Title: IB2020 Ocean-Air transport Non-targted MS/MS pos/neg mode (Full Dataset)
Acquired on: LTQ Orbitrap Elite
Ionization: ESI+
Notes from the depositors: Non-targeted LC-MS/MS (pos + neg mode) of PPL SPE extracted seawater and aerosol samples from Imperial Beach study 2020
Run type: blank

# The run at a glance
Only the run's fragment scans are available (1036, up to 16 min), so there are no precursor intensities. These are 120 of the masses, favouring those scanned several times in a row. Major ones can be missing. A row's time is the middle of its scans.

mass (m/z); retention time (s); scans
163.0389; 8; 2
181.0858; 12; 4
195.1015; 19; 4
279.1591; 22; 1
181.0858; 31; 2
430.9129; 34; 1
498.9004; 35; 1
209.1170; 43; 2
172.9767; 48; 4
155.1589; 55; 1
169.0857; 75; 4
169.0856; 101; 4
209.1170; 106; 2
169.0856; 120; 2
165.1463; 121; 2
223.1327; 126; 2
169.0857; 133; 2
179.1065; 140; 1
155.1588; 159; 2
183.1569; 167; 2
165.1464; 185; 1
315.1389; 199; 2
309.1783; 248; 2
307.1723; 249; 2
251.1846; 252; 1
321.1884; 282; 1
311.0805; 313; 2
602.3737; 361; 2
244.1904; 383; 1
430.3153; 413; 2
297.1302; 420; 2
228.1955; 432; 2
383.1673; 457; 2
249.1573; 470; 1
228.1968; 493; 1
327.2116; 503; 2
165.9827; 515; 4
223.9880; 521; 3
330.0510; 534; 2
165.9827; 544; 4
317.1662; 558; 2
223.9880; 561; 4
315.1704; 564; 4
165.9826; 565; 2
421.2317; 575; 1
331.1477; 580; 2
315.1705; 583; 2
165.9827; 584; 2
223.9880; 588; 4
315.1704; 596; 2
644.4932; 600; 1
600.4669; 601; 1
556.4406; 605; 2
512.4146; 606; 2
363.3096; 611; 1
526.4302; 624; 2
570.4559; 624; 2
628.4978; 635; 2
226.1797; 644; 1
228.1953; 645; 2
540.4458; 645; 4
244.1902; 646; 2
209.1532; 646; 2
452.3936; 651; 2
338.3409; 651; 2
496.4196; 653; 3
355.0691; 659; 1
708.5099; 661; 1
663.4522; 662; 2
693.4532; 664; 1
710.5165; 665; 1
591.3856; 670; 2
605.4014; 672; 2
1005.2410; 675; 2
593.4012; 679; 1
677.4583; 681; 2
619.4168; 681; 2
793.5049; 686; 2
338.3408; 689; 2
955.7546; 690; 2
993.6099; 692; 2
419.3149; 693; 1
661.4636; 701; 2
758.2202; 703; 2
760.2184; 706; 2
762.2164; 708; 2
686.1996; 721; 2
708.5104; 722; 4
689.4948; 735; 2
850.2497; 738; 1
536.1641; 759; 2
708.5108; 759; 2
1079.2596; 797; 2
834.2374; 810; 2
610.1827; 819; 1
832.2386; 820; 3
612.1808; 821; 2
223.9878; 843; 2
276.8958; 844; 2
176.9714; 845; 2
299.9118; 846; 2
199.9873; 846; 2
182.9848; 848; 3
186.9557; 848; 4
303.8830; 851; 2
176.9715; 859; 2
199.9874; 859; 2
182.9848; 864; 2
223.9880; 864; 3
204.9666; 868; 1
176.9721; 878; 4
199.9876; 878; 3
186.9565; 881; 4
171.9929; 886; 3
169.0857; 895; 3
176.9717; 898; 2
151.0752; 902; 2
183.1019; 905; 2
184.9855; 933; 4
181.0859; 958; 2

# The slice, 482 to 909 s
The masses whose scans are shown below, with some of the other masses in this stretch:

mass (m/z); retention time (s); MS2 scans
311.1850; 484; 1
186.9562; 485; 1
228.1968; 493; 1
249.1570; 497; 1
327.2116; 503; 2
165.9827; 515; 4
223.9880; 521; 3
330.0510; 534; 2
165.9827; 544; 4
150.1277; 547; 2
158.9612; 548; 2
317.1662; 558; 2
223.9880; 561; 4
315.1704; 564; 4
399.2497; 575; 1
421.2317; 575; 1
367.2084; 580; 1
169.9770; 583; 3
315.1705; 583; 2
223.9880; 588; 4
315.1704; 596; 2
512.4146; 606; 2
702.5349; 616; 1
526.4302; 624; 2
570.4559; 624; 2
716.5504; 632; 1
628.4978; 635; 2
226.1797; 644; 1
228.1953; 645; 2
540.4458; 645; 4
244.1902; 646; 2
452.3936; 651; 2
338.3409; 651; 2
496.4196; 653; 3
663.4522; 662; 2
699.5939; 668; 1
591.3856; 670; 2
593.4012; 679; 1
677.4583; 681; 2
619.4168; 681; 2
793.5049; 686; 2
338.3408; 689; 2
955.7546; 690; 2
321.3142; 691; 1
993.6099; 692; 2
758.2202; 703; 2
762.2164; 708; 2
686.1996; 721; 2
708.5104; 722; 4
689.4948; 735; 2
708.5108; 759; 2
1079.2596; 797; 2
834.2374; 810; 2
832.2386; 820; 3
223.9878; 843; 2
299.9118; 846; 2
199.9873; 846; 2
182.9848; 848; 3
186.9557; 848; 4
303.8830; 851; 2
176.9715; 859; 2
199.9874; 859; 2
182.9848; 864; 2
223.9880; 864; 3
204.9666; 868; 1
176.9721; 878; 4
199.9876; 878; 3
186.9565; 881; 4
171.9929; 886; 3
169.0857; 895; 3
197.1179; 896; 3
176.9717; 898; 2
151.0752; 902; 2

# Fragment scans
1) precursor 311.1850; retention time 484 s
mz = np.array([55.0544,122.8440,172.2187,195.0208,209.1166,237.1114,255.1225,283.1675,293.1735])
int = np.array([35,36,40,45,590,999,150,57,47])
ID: Best ion formula, uncertain: C17H27O5+.
Peak assignments:
209.1166: C12H17O3+
237.1114: C13H17O4+
255.1225: C13H19O5+
293.1735: C17H25O4+

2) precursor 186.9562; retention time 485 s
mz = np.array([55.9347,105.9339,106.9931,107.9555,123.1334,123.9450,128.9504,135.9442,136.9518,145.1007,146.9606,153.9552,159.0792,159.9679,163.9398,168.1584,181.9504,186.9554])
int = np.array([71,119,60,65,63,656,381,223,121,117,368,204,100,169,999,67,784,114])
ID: Likely inorganic or metal-containing ion.

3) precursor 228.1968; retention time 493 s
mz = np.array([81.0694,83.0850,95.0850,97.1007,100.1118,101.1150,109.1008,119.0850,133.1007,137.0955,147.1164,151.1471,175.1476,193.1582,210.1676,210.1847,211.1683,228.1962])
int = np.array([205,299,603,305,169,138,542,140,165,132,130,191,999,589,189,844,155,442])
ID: Ion formula C13H26NO2+; adduct and structure open.
Peak assignments:
81.0694: C6H9+
83.0850: C6H11+
95.0850: C7H11+
97.1007: C7H13+
100.1118: C6H14N+
109.1008: C8H13+
119.0850: C9H11+
133.1007: C10H13+
147.1164: C11H15+
151.1471: C11H19+
175.1476: C13H19+
193.1582: C13H21O+
210.1847: C13H24NO+
211.1683: C13H23O2+
228.1962: precursor

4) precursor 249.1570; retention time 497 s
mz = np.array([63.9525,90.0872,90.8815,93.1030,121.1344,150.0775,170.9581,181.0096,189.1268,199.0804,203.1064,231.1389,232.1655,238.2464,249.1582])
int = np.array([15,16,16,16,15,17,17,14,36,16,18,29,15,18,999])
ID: Ion formula C12H22N2NaO2+; adduct and structure open. Another ion of the same compound would help confirm this.

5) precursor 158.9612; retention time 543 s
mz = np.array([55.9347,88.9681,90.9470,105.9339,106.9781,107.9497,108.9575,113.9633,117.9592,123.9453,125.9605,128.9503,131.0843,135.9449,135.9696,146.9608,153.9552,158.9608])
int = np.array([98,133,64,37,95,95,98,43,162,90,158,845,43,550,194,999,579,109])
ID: Likely inorganic or metal-containing ion.

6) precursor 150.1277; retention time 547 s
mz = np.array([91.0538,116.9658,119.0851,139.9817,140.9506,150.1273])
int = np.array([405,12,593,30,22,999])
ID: Ion formula C10H16N+; adduct and structure open. A better scan would help confirm this.
Peak assignments:
91.0538: C7H7+
119.0851: C9H11+
150.1273: precursor

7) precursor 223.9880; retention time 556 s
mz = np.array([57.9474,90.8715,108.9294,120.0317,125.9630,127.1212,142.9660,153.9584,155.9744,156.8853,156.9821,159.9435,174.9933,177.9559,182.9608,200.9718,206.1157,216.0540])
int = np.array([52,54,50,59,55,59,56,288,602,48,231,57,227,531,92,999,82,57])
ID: Likely inorganic or metal-containing ion.

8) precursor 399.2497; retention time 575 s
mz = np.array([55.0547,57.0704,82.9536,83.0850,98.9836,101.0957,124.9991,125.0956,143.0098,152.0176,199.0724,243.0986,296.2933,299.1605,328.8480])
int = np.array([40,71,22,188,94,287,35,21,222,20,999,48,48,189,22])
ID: [M+H]+ of Tri(butoxyethyl)phosphate (C18H39O7P); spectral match. CCCCOCCOP(=O)(OCCOCCCC)OCCOCCCC. Class: Organic acids and derivatives > Organic phosphoric acids and derivatives.
Peak assignments:
57.0704: C4H9+
83.0850: C6H11+
98.9836: H4O4P+
101.0957: C6H13O+
124.9991: C2H6O4P+
143.0098: C2H8O5P+
199.0724: C6H16O5P+
243.0986: C8H20O6P+
299.1605: C12H28O6P+

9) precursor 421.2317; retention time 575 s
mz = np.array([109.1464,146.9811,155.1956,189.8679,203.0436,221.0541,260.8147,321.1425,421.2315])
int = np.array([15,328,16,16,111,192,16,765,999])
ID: Elutes with scan 8, and together they fit one molecule, C18H39O7P, as [M+H]+ there and [M+Na]+ here. The ion is then C18H39NaO7P+.
Peak assignments:
146.9811: C2H5NaO4P+
203.0436: C6H13NaO4P+
221.0541: C6H15NaO5P+
321.1425: C12H27NaO6P+
421.2315: precursor
Possible structures for C18H39O7P [M+Na]+ (probability):
Tri(butoxyethyl)phosphate, CCCCOCCOP(=O)(OCCOCCCC)OCCOCCCC (17%)
not listed (83%)

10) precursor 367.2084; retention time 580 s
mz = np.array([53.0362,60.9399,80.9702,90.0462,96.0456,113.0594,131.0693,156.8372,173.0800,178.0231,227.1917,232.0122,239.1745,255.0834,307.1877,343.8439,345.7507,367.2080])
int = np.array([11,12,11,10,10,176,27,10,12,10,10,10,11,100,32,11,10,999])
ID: C18H32NaO6+; most likely C18H32O6 as [M+Na]+. No structure assigned.
Peak assignments:
113.0594: C6H9O2+
131.0693: C6H11O3+
173.0800: C8H13O4+
255.0834: C10H16NaO6+
307.1877: C16H28NaO4+
367.2080: precursor

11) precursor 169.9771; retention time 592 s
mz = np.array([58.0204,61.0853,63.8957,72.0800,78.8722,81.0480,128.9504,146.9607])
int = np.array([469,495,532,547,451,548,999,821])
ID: Likely inorganic or metal-containing ion. A better scan would help confirm this.

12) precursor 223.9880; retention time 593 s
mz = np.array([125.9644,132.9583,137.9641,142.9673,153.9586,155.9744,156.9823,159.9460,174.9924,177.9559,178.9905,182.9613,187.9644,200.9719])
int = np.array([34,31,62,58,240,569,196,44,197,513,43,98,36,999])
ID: Likely inorganic or metal-containing ion.

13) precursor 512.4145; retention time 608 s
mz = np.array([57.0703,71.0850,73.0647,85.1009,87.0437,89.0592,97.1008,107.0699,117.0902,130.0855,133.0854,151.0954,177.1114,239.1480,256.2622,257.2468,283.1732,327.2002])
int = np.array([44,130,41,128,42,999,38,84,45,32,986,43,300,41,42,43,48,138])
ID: Level 3: related to the [M+NH4]+ ion of Polidocanol, CCCCCCCCCCCCOCCOCCOCCOCCOCCOCCOCCOCCOCCO, with -C4H8O2 (-88.0524 Da). 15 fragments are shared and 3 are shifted. That gives C26H54O8 ([M+NH4]+). The scaffold is a hypothesis.
Peak assignments:
57.0703: C4H9+
71.0850: C5H11+
73.0647: C4H9O+
85.1009: C6H13+
87.0437: C4H7O2+
89.0592: C4H9O2+
97.1008: C7H13+
107.0699: C4H11O3+
117.0902: C6H13O2+
133.0854: C6H13O3+
151.0954: C6H15O4+
177.1114: C8H17O4+
239.1480: C10H23O6+
257.2468: C16H33O2+
283.1732: C12H27O7+
327.2002: C14H31O8+

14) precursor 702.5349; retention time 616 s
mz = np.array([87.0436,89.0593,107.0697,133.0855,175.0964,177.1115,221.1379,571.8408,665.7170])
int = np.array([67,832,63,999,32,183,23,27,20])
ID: Best ion formula, uncertain: C35H76NO12+.
Peak assignments:
87.0436: C4H7O2+
89.0593: C4H9O2+
107.0697: C4H11O3+
133.0855: C6H13O3+
177.1115: C8H17O4+
Possible structures for C35H72O12 [M+NH4]+ (probability):
CCCCCCCCCCCCCOCCOCCOCCOCCOCCOCCOCCOCCOCCOCCOCCO (41%)
not listed (59%)

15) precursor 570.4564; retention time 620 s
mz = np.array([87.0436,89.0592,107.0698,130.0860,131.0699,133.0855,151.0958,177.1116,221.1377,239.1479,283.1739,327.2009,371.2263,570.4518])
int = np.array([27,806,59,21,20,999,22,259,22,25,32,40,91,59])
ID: C29H64NO9+; most likely C29H60O9 as [M+NH4]+. No structure assigned. Likely class: Organooxygen compounds.
Peak assignments:
89.0592: C4H9O2+
107.0698: C4H11O3+
133.0855: C6H13O3+
177.1116: C8H17O4+
371.2263: C16H35O9+
570.4518: precursor
Possible structures for C29H60O9 [M+NH4]+ (probability):
CCCCCCCCCCCC(C)OCCOCCOCCOCCOCCOCCOCCOCCO (26%)
CCCCCCCCCCCCCOCCOCCOCCOCCOCCOCCOCCOCCO (14%)
CCCCCCCCCCC(CC)OCCOCCOCCOCCOCCOCCOCCOCCO (in silico) (4%)
CCCCCCC(CCCCCC)OCCOCCOCCOCCOCCOCCOCCOCCO (in silico) (3%)
not listed (53%)

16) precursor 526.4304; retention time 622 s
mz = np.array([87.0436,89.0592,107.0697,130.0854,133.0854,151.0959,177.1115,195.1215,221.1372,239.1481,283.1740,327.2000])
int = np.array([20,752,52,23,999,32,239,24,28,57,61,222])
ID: C27H60NO8+; most likely C27H56O8 as [M+NH4]+. No structure assigned. Likely class: Organooxygen compounds.
Peak assignments:
107.0697: C4H11O3+
239.1481: C10H23O6+
283.1740: C12H27O7+
327.2000: C14H31O8+
Possible structures for C27H56O8 [M+NH4]+ (probability):
CCCCCCCCCCCCCOCCOCCOCCOCCOCCOCCOCCO (19%)
CCCCCCCCCCCC(C)OCCOCCOCCOCCOCCOCCOCCO (in silico) (10%)
not listed (71%)

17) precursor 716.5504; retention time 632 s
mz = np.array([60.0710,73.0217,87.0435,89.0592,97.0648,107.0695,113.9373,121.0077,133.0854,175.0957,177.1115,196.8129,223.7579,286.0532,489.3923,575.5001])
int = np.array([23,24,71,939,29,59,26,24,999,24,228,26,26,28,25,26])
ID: C36H78NO12+; most likely C36H74O12 as [M+NH4]+. No structure assigned. Likely class: Organooxygen compounds.
Peak assignments:
87.0435: C4H7O2+
89.0592: C4H9O2+
107.0695: C4H11O3+
133.0854: C6H13O3+
177.1115: C8H17O4+
Possible structures for C36H74O12 [M+NH4]+ (probability):
CCCCCCCCCCCCCCOCCOCCOCCOCCOCCOCCOCCOCCOCCOCCOCCO (46%)
not listed (54%)

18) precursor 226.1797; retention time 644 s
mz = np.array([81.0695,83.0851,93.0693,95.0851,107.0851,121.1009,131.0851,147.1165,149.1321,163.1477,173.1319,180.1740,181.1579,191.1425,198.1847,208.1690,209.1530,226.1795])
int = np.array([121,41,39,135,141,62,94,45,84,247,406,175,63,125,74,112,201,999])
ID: Ion formula C13H24NO2+; adduct and structure open.
Peak assignments:
81.0695: C6H9+
83.0851: C6H11+
93.0693: C7H9+
95.0851: C7H11+
107.0851: C8H11+
121.1009: C9H13+
131.0851: C10H11+
147.1165: C11H15+
149.1321: C11H17+
163.1477: C12H19+
173.1319: C13H17+
180.1740: C12H22N+
181.1579: C12H21O+
191.1425: C13H19O+
198.1847: C12H24NO+
208.1690: C13H22NO+
209.1530: C13H21O2+
226.1795: precursor

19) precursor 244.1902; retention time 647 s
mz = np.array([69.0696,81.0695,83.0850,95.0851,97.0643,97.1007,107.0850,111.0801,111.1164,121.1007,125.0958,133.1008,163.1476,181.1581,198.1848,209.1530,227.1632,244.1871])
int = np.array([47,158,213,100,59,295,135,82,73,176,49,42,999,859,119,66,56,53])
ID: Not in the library, but it fragments like Brassylic acid (O=C(O)CCCCCCCCCCCC(=O)O) offset by -0.9840 = +HN -O. (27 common, 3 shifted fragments) Likely C13H25NO3, observed as [M+H]+. The formula is firmer than the structure.
Peak assignments:
69.0696: C5H9+
81.0695: C6H9+
83.0850: C6H11+
95.0851: C7H11+
97.0643: C6H9O+
97.1007: C7H13+
107.0850: C8H11+
111.0801: C7H11O+
121.1007: C9H13+
125.0958: C8H13O+
163.1476: C12H19+
181.1581: C12H21O+
198.1848: C12H24NO+
209.1530: C13H21O2+
227.1632: C13H23O3+
244.1871: precursor

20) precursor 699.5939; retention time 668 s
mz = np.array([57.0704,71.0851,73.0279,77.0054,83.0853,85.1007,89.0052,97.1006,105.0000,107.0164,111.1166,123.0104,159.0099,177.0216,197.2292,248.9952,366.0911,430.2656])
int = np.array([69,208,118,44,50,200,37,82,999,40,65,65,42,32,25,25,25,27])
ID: Best ion formula, uncertain: C42H83O5S+.
Peak assignments:
57.0704: C4H9+
71.0851: C5H11+
73.0279: C3H5O2+
77.0054: C2H5OS+
83.0853: C6H11+
85.1007: C6H13+
97.1006: C7H13+
105.0000: C3H5O2S+
107.0164: C3H7O2S+
111.1166: C8H15+
123.0104: C3H7O3S+
159.0099: C6H7O3S+

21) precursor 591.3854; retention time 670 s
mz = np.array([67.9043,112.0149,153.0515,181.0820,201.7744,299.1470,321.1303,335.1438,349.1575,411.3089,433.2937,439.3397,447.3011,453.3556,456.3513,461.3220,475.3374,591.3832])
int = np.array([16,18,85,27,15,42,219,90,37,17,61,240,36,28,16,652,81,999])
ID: Best ion formula, uncertain: C32H56NaO8+.
Peak assignments:
153.0515: C6H10NaO3+
181.0820: C8H14NaO3+
335.1438: C16H24NaO6+
591.3832: precursor

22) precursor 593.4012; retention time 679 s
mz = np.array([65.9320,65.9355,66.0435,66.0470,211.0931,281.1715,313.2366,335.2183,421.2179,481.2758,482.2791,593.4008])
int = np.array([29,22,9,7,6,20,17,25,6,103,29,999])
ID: C32H58NaO8+; most likely C32H58O8 as [M+Na]+. No structure assigned. Likely class: Fatty Acyls.
Peak assignments:
211.0931: C9H16NaO4+
313.2366: C18H33O4+
421.2179: C21H34NaO7+
481.2758: C24H42NaO8+
593.4008: precursor

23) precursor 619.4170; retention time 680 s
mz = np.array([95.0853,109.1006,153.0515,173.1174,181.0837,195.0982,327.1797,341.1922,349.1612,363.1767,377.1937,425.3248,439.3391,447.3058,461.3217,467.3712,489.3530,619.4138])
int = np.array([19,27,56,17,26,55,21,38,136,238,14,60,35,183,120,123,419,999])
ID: Best ion formula, uncertain: C34H60NaO8+.
Peak assignments:
95.0853: C7H11+
109.1006: C8H13+
153.0515: C6H10NaO3+
173.1174: C9H17O3+
181.0837: C8H14NaO3+
195.0982: C9H16NaO3+
327.1797: C17H27O6+
349.1612: C17H26NaO6+
363.1767: C18H28NaO6+
619.4138: precursor

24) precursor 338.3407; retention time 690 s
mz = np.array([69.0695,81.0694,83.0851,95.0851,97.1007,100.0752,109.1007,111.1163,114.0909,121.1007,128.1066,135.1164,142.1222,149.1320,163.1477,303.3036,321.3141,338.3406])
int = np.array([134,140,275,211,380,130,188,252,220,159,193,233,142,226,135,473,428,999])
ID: C22H43NO, seen as [M+H]+: FA 22:1 amide. Double-bond position and branching are not determined.
Peak assignments:
69.0695: C5H9+
81.0694: C6H9+
83.0851: C6H11+
95.0851: C7H11+
97.1007: C7H13+
100.0752: C5H10NO+
109.1007: C8H13+
111.1163: C8H15+
114.0909: C6H12NO+
121.1007: C9H13+
128.1066: C7H14NO+
135.1164: C10H15+
142.1222: C8H16NO+
149.1320: C11H17+
163.1477: C12H19+
303.3036: C22H39+
321.3141: C22H41O+
338.3406: precursor

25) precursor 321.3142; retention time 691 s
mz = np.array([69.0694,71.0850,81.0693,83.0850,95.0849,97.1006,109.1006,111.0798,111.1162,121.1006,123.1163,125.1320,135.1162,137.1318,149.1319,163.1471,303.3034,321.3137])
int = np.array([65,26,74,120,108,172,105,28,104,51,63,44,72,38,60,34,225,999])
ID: Elutes with scan 24, and the two masses fit one molecule, C22H43NO, as [M+H]+ there and [M+H-NH3]+ here. That would make the ion C22H41O+.
Peak assignments:
69.0694: C5H9+
71.0850: C5H11+
81.0693: C6H9+
83.0850: C6H11+
95.0849: C7H11+
97.1006: C7H13+
109.1006: C8H13+
111.0798: C7H11O+
111.1162: C8H15+
121.1006: C9H13+
123.1163: C9H15+
125.1320: C9H17+
135.1162: C10H15+
137.1318: C10H17+
149.1319: C11H17+
163.1471: C12H19+
303.3034: C22H39+
321.3137: precursor

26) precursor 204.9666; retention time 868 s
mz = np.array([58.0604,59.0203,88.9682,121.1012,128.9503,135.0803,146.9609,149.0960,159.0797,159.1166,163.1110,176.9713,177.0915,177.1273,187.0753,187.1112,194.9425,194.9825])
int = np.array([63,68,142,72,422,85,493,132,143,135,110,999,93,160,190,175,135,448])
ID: Likely inorganic or metal-containing ion.

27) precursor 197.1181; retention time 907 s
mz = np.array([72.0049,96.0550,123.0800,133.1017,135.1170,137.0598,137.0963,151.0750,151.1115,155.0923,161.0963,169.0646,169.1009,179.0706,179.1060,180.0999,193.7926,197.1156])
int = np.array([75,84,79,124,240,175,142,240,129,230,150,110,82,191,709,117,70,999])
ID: C11H17O3+; most likely C11H16O3 as [M+H]+. No structure assigned.
Peak assignments:
123.0800: C8H11O+
133.1017: C10H13+
135.1170: C10H15+
137.0598: C8H9O2+
137.0963: C9H13O+
151.0750: C9H11O2+
151.1115: C10H15O+
161.0963: C11H13O+
179.1060: C11H15O2+
197.1156: precursor
Possible structures for C11H16O3 [M+H]+ (probability):
Loliolide, CC1(C)CC(O)CC2(C)OC(=O)C=C12 (44%)
not listed (56%)

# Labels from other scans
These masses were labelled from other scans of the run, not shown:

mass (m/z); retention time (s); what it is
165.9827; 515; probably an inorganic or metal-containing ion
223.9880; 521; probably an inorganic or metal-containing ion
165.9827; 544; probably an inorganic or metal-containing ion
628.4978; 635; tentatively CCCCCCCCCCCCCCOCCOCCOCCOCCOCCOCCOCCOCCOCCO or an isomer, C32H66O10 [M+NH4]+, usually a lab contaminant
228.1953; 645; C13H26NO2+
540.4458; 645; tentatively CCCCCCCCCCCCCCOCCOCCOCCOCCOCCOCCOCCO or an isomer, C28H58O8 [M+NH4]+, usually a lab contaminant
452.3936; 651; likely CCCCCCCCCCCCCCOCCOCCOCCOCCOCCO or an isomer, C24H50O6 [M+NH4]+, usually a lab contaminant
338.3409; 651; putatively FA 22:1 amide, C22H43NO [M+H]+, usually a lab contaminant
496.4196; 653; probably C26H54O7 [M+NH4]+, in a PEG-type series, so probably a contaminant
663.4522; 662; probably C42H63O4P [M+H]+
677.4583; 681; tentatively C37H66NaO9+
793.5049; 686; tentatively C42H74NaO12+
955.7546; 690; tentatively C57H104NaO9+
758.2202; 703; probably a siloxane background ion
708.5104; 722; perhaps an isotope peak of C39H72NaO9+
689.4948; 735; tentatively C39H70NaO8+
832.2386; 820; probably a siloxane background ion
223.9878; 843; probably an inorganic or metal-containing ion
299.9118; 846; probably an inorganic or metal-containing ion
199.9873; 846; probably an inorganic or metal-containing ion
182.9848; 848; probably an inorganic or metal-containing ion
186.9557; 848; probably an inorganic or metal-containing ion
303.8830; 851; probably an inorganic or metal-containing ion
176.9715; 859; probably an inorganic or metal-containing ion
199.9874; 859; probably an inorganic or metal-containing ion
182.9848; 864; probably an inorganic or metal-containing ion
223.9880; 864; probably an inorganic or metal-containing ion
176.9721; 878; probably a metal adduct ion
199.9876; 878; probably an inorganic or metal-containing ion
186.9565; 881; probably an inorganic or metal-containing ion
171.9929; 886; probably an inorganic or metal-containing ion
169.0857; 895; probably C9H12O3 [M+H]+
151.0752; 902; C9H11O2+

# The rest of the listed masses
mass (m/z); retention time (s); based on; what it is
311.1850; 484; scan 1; tentatively C17H27O5+
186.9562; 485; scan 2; probably an inorganic or metal-containing ion
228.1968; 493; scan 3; C13H26NO2+
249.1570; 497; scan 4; probably C12H22N2NaO2+
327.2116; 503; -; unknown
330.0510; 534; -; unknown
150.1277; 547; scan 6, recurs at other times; probably C10H16N+ (perhaps background, or a peak's tail)
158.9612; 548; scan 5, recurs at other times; probably an inorganic or metal-containing ion (perhaps background, or a peak's tail)
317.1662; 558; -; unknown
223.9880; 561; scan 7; probably an inorganic or metal-containing ion
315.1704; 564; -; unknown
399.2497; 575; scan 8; putatively Tri(butoxyethyl)phosphate, C18H39O7P [M+H]+, usually a lab contaminant
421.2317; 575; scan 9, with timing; probably [M+Na]+ of the molecule that gives 399.2497 (putatively Tri(butoxyethyl)phosphate), usually a lab contaminant
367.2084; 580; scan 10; probably C18H32O6 [M+Na]+
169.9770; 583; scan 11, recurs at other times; probably an inorganic or metal-containing ion (perhaps background, or a peak's tail)
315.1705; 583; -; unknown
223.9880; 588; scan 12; probably an inorganic or metal-containing ion
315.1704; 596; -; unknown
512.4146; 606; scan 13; probably C26H54O8 [M+NH4]+
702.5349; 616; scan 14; tentatively C35H76NO12+
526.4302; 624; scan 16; probably C27H56O8 [M+NH4]+
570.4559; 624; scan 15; probably C29H60O9 [M+NH4]+
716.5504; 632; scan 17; probably C36H74O12 [M+NH4]+
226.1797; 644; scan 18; C13H24NO2+
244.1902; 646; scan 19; probably C13H25NO3 [M+H]+
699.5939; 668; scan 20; tentatively C42H83O5S+
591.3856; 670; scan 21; tentatively C32H56NaO8+
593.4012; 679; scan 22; probably C32H58O8 [M+Na]+
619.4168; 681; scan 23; tentatively C34H60NaO8+
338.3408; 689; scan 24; putatively FA 22:1 amide, C22H43NO [M+H]+, usually a lab contaminant
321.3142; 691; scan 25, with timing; probably [M+H-NH3]+ of the molecule that gives 338.3408 (putatively FA 22:1 amide), usually a lab contaminant
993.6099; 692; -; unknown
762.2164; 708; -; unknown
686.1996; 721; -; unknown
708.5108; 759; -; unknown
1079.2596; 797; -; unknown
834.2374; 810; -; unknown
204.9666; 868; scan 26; probably an inorganic or metal-containing ion
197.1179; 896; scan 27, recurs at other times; probably C11H16O3 [M+H]+ (perhaps background, or a peak's tail)
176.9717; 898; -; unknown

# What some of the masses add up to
- At 575 s, 2 masses probably come from one molecule, putatively Tri(butoxyethyl)phosphate (C18H39O7P), usually a lab contaminant: 399.2497 [M+H]+ and 421.2317 [M+Na]+.
- At 689 s, 2 masses probably come from one molecule, putatively FA 22:1 amide (C22H43NO), usually a lab contaminant: 338.3408 [M+H]+ and 321.3142 [M+H-NH3]+.